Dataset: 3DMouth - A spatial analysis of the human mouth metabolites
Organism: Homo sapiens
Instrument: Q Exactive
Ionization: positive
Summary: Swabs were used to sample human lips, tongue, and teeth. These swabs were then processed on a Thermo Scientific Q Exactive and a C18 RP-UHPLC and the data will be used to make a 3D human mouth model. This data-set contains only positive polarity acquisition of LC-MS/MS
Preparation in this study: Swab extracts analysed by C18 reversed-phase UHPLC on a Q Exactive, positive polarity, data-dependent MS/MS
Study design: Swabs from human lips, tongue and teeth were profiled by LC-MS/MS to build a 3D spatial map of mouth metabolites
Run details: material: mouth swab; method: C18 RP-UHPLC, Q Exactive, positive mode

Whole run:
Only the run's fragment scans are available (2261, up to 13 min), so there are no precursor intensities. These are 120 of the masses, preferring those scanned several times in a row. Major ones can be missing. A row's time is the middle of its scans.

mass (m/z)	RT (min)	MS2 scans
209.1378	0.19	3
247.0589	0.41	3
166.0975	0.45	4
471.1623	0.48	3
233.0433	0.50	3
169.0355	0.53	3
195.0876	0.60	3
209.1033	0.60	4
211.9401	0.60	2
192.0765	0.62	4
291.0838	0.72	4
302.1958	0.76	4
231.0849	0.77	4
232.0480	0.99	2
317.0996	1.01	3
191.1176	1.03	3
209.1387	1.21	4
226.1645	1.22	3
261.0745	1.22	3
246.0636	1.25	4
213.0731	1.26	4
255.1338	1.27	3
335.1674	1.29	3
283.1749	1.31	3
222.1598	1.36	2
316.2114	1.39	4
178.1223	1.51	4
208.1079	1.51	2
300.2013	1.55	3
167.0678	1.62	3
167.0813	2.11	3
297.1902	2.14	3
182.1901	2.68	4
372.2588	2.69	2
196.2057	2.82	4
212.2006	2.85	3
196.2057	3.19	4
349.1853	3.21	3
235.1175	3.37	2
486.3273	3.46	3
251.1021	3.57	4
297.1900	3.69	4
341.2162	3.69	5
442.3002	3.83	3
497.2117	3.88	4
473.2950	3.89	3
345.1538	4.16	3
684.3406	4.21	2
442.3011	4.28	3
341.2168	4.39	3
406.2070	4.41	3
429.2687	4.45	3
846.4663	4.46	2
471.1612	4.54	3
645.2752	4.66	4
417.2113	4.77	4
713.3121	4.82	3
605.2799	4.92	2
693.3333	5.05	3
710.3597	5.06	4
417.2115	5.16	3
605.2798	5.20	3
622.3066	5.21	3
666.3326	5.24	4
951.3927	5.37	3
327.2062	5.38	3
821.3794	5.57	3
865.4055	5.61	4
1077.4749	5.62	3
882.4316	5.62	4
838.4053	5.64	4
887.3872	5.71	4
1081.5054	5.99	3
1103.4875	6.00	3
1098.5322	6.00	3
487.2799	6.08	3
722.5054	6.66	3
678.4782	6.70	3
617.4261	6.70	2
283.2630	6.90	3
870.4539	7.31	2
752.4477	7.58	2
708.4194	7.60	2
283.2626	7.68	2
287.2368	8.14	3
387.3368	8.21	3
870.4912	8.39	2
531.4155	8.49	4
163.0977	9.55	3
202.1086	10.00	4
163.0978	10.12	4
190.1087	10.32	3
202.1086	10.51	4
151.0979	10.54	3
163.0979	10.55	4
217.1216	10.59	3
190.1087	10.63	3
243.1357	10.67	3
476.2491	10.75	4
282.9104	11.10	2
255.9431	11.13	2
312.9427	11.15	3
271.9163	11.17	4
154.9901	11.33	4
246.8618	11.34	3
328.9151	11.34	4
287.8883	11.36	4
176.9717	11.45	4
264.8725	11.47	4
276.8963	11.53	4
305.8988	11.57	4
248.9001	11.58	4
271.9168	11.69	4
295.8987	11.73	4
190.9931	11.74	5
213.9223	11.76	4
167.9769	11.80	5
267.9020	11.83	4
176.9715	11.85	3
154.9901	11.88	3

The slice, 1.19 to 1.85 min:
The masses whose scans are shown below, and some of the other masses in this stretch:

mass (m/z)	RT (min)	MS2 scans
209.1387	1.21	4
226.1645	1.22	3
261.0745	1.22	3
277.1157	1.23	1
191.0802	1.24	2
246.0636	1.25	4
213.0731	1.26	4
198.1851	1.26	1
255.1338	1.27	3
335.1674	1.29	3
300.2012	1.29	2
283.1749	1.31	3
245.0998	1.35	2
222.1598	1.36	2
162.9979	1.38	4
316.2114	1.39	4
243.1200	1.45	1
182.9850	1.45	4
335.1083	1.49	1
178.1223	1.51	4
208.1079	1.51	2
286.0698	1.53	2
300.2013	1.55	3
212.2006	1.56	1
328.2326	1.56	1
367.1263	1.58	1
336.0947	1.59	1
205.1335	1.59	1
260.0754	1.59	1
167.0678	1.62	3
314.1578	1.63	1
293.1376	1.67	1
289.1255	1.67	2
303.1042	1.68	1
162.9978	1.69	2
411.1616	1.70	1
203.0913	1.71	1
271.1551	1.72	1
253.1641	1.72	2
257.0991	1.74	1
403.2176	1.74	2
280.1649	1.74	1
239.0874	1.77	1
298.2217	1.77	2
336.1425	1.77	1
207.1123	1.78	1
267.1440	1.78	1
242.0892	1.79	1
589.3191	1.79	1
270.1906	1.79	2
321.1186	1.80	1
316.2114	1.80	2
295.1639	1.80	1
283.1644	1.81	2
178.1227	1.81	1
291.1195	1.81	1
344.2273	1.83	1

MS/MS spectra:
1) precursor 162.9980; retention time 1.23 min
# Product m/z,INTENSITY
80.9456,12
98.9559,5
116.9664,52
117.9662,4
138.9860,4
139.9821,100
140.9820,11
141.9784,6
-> Likely inorganic or metal-containing ion.

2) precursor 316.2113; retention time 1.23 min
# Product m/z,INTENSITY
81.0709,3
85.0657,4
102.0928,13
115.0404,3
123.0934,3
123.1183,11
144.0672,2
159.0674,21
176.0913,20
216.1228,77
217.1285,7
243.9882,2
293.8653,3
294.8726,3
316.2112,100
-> Tentatively COC(=O)CCC(=O)OCCN1C(C)(C)CC(O)CC1(C)C (C16H29NO5, [M+H]+).
Structure candidates for C16H29NO5 [M+H]+, most likely first:
- COC(=O)CCC(=O)OCCN1C(C)(C)CC(O)CC1(C)C 0.64
- C=C(CC(=O)OC)OOCCN1C(C)(C)CC(O)CC1(C)C 0.06
- COC(=O)CCC(=O)OCCN1C(C)(C)CCC(O)C1(C)C 0.03
- none of these 0.27
Peak assignments:
- m/z 85.0657 C5H9O+
- m/z 159.0674 C10H9NO+•
- m/z 176.0913 C7H14NO4+ (loss of C9H16O)
- m/z 216.1228 C10H18NO4+ (loss of C6H12O)
- m/z 316.2112 C16H30NO5+ (precursor)

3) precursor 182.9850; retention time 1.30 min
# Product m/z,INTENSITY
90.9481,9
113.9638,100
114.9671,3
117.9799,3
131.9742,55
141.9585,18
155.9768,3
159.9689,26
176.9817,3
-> Likely inorganic or metal-containing ion.

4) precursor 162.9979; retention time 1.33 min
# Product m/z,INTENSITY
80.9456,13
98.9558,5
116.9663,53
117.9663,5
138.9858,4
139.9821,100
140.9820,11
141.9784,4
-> Likely inorganic or metal-containing ion.

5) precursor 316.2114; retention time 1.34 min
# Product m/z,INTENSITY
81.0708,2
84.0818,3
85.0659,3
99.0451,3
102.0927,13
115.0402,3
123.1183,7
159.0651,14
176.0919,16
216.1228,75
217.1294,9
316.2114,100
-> Tentatively COC(=O)CCC(=O)OCCN1C(C)(C)CC(O)CC1(C)C (C16H29NO5, [M+H]+).
Structure candidates for C16H29NO5 [M+H]+, most likely first:
- COC(=O)CCC(=O)OCCN1C(C)(C)CC(O)CC1(C)C 0.65
- C=C(CC(=O)OC)OOCCN1C(C)(C)CC(O)CC1(C)C 0.06
- COC(=O)CCC(=O)OCCN1C(C)(C)CCC(O)C1(C)C 0.03
- none of these 0.26
Peak assignments:
- m/z 159.0651 C7H11O4+ (loss of C9H19NO)
- m/z 176.0919 C7H14NO4+ (loss of C9H16O)
- m/z 216.1228 C10H18NO4+ (loss of C6H12O)
- m/z 316.2114 C16H30NO5+ (precursor)

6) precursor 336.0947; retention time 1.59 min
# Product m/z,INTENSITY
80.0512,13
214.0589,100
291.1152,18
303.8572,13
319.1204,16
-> Ion formula probably C16H15N3NaO4+.
Structure candidates for C16H15N3O4 [M+Na]+, most likely first:
- Mitonafide, CN(C)CCN1C(=O)c2cccc3cc([N+](=O)[O-])cc(c23)C1=O 0.11
- none of these 0.89
Peak assignments:
- m/z 214.0589 C9H9N3NaO2+ (loss of C7H6O2)

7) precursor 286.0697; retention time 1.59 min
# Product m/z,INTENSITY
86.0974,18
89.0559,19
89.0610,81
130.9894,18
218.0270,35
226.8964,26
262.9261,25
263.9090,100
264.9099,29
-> Likely inorganic or metal-containing ion. A better scan would help confirm this.

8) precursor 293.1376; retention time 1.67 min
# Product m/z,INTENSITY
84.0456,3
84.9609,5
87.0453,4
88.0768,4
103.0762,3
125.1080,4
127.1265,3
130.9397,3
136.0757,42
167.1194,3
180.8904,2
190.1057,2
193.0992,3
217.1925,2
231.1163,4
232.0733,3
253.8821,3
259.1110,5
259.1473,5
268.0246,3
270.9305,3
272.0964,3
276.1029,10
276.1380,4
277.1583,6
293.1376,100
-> Likely formula C15H18N4O ([M+Na]+, ion C15H18N4NaO+). This ion alone may not settle the call.
Peak assignments:
- m/z 88.0768 C4H10NO+
- m/z 125.1080 C7H13N2+ (loss of C8H5N2NaO)
- m/z 136.0757 C8H10NO+ (loss of C7H8N3Na)
- m/z 232.0733 C14H11NNaO+ (loss of CH7N3)
- m/z 293.1376 C15H18N4NaO+ (precursor)

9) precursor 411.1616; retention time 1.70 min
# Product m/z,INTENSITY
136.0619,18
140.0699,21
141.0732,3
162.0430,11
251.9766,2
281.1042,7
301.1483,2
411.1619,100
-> Likely formula C16H22N6O7 ([M+H]+, ion C16H23N6O7+). A better scan would help confirm this.
Peak assignments:
- m/z 136.0619 C5H6N5+
- m/z 162.0430 C8H6N2O2+•
- m/z 281.1042 C15H13N4O2+
- m/z 411.1619 C16H23N6O7+ (precursor)

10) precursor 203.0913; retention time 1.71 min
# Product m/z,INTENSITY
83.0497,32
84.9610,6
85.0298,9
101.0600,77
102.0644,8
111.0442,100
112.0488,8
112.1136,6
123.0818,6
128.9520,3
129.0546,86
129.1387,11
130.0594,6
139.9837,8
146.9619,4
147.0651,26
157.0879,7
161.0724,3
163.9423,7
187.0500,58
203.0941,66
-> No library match. Formula candidates: C9H15O5+, score 0.89. The first would be C9H14O5 as [M+H]+. If C9H15O5+: assigned product ions: 147.0651 C6H11O4+, 129.0546 C6H9O3+, 111.0442 C6H7O2+, 101.0600 C5H9O2+, 83.0497 C5H7O+.

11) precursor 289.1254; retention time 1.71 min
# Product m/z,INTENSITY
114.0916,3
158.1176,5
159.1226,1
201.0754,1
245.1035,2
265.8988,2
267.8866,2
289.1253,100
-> Ion formula C11H22NaO7+; adduct and structure open. This ion alone may not settle the call.

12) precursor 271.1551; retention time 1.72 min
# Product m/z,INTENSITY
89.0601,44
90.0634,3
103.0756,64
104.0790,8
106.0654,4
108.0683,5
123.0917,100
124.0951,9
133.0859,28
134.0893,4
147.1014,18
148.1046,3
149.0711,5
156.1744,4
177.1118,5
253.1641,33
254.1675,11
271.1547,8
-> Appears at about the same time as scan 8, and together they fit one molecule, C15H18N4O, as [M+Na]+ there and [M+H]+ here. The ion is then C15H19N4O+.

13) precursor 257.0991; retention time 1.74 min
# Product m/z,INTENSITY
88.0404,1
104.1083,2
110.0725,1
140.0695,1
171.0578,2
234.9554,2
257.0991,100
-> Ion formula C10H18NaO6+; adduct and structure open. This ion alone may not settle the call.

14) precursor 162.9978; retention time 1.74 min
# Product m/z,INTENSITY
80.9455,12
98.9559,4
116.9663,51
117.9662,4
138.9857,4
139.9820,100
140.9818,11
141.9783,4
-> Likely inorganic or metal-containing ion.

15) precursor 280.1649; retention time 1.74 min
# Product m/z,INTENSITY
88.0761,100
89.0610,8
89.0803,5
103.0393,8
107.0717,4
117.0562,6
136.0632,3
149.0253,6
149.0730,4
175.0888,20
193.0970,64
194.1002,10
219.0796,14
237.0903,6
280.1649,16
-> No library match. Formula candidates: C14H22N3O3+, score 0.17. Small ions: 103.0393 C4H7O3+, 88.0761 C4H10NO+.

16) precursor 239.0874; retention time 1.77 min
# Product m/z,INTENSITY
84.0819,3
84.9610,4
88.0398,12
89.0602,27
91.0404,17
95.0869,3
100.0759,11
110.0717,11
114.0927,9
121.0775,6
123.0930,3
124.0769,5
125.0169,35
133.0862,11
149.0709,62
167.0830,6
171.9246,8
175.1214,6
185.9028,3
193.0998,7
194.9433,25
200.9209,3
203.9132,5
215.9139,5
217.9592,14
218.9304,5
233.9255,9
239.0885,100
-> Ion formula probably C10H16NaO5+. This ion alone may not settle the call.

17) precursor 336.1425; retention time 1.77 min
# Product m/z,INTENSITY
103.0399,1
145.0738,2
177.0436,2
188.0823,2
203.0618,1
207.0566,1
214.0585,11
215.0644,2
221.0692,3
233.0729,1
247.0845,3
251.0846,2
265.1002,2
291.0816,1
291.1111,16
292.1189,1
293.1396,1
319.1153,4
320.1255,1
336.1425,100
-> Ion formula probably C16H19N5NaO2+. A better scan would help confirm this.
Peak assignments:
- m/z 145.0738 C7H10N2Na+ (loss of C9H9N3O2)
- m/z 177.0436 C10H6N2Na+ (loss of C6H13N3O2)
- m/z 188.0823 C10H10N3O+ (loss of C6H9N2NaO)
- m/z 207.0566 C13H7N2O+
- m/z 214.0585 C9H9N3NaO2+ (loss of C7H10N2)
- m/z 221.0692 C12H10N2NaO+ (loss of C4H9N3O)
- m/z 247.0845 C14H12N2NaO+ (loss of C2H7N3O)
- m/z 336.1425 C16H19N5NaO2+ (precursor)

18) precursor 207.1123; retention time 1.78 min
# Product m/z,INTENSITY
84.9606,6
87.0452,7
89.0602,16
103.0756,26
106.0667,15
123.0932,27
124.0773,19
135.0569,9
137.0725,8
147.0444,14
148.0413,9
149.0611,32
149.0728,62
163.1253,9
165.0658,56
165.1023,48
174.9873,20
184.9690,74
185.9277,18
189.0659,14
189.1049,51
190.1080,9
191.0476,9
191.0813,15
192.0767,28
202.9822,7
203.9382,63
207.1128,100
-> Ion formula C11H15N2O2+; adduct and structure open. A better scan would help confirm this.

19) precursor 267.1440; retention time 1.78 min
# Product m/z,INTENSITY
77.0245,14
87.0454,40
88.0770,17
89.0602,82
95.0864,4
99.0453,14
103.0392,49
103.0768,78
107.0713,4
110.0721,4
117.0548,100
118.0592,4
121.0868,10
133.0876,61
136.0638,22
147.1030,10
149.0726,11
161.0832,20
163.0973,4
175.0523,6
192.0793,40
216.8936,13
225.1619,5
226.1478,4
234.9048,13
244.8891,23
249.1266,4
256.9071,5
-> Ion formula C11H23O7+; adduct and structure open. This ion alone may not settle the call.

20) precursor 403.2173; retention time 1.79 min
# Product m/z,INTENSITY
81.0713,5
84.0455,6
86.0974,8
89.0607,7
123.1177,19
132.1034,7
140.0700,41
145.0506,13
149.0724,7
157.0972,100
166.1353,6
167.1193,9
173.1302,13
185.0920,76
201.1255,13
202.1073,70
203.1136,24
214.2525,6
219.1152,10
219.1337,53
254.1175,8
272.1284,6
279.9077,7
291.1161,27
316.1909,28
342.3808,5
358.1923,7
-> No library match. No confident formula. Small ions: 123.1177 C9H15+, 89.0607 C4H9O2+, 86.0974 C5H12N+.

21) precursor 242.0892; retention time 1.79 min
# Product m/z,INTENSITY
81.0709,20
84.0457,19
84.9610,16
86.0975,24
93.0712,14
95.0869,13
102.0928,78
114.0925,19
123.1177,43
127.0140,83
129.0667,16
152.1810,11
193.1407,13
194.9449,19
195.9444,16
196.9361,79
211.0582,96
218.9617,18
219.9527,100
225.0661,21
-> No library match. No confident formula. Small ions: 81.0709 C6H9+.

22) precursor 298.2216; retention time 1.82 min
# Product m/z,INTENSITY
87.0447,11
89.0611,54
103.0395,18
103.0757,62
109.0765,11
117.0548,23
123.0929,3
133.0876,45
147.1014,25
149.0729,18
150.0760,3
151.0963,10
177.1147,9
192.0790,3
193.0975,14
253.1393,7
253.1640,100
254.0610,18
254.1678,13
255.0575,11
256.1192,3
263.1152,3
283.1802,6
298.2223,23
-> Ion formula probably C13H32NO6+.
Peak assignments:
- m/z 87.0447 C4H7O2+
- m/z 103.0395 C4H7O3+
- m/z 103.0757 C5H11O2+
- m/z 117.0548 C5H9O3+
- m/z 147.1014 C7H15O3+
- m/z 151.0963 C6H15O4+ (loss of C7H17NO2)
- m/z 253.1640 C11H25O6+ (loss of C2H7N)
- m/z 298.2223 C13H32NO6+ (precursor)

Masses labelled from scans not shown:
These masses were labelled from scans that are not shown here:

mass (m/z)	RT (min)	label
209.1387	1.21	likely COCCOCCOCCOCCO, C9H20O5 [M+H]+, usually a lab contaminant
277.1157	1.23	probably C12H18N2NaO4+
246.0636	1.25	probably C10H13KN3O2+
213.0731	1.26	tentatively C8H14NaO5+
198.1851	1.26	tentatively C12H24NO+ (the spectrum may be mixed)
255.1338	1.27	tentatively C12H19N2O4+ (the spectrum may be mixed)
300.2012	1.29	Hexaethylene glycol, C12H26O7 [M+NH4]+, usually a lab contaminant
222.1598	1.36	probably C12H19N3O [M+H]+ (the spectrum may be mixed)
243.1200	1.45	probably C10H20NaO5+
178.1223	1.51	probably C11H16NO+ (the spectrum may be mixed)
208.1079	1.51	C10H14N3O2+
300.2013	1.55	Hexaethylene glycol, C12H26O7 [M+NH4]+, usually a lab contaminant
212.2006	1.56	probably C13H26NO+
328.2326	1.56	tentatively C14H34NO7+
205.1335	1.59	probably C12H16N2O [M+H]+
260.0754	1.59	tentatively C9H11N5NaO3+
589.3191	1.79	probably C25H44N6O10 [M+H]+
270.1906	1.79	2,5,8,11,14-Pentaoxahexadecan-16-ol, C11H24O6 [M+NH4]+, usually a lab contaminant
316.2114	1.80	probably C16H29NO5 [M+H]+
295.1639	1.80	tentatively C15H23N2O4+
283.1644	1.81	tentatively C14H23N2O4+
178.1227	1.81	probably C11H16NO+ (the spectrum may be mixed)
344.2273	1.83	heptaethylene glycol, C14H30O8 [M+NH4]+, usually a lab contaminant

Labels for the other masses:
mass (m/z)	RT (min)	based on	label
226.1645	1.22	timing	probably [M+NH4]+ of the molecule that gives 209.1387 (likely COCCOCCOCCOCCO), usually a lab contaminant
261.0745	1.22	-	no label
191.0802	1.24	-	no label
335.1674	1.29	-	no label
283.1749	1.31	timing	probably [M+H]+ of the molecule that gives 300.2012 (Hexaethylene glycol), usually a lab contaminant
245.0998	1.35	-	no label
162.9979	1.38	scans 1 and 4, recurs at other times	probably an inorganic or metal-containing ion (perhaps background, or a peak's tail)
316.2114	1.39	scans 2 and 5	tentatively COC(=O)CCC(=O)OCCN1C(C)(C)CC(O)CC1(C)C, C16H29NO5 [M+H]+, usually a lab contaminant
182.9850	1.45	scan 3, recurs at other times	probably an inorganic or metal-containing ion (perhaps background, or a peak's tail)
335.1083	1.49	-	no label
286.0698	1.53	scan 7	probably an inorganic or metal-containing ion
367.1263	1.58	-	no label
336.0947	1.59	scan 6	tentatively C16H15N3NaO4+
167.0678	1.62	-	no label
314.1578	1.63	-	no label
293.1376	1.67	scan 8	probably C15H18N4O [M+Na]+
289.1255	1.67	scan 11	probably C11H22NaO7+
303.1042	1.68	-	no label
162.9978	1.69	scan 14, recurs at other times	probably an inorganic or metal-containing ion (perhaps background, or a peak's tail)
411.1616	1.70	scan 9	probably C16H22N6O7 [M+H]+
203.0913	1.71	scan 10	no label
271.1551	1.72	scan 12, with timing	probably [M+H]+ of the molecule that gives 293.1376 (C15H18N4O)
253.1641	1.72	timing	probably [M+H]+ of the molecule that gives 270.1906 (2,5,8,11,14-Pentaoxahexadecan-16-ol), usually a lab contaminant
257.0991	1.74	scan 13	probably C10H18NaO6+
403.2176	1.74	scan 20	no label
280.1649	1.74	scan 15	no label
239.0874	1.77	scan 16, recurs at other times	tentatively C10H16NaO5+ (perhaps background, or a peak's tail)
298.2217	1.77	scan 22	tentatively C13H32NO6+, in a PEG-type series, so probably a contaminant
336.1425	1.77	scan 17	tentatively C16H19N5NaO2+
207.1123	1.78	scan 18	probably C11H15N2O2+
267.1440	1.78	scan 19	probably C11H23O7+
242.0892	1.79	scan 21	no label
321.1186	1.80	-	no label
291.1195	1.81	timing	probably [M+K]+ of the molecule that gives 270.1906 (2,5,8,11,14-Pentaoxahexadecan-16-ol), usually a lab contaminant

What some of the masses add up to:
- At 1.21 min, 2 masses probably come from one molecule, likely COCCOCCOCCOCCO (C9H20O5), usually a lab contaminant: 209.1387 [M+H]+ and 226.1645 [M+NH4]+.
- At 1.29 min, 2 masses probably come from one molecule, Hexaethylene glycol (C12H26O7), usually a lab contaminant: 300.2012 [M+NH4]+ and 283.1749 [M+H]+.
- At 1.67 min, 2 masses probably come from one molecule, C15H18N4O: 293.1376 [M+Na]+ and 271.1551 [M+H]+.
- At 1.79 min, 3 masses probably come from one molecule, 2,5,8,11,14-Pentaoxahexadecan-16-ol (C11H24O6), usually a lab contaminant: 270.1906 [M+NH4]+, 253.1641 [M+H]+ and 291.1195 [M+K]+.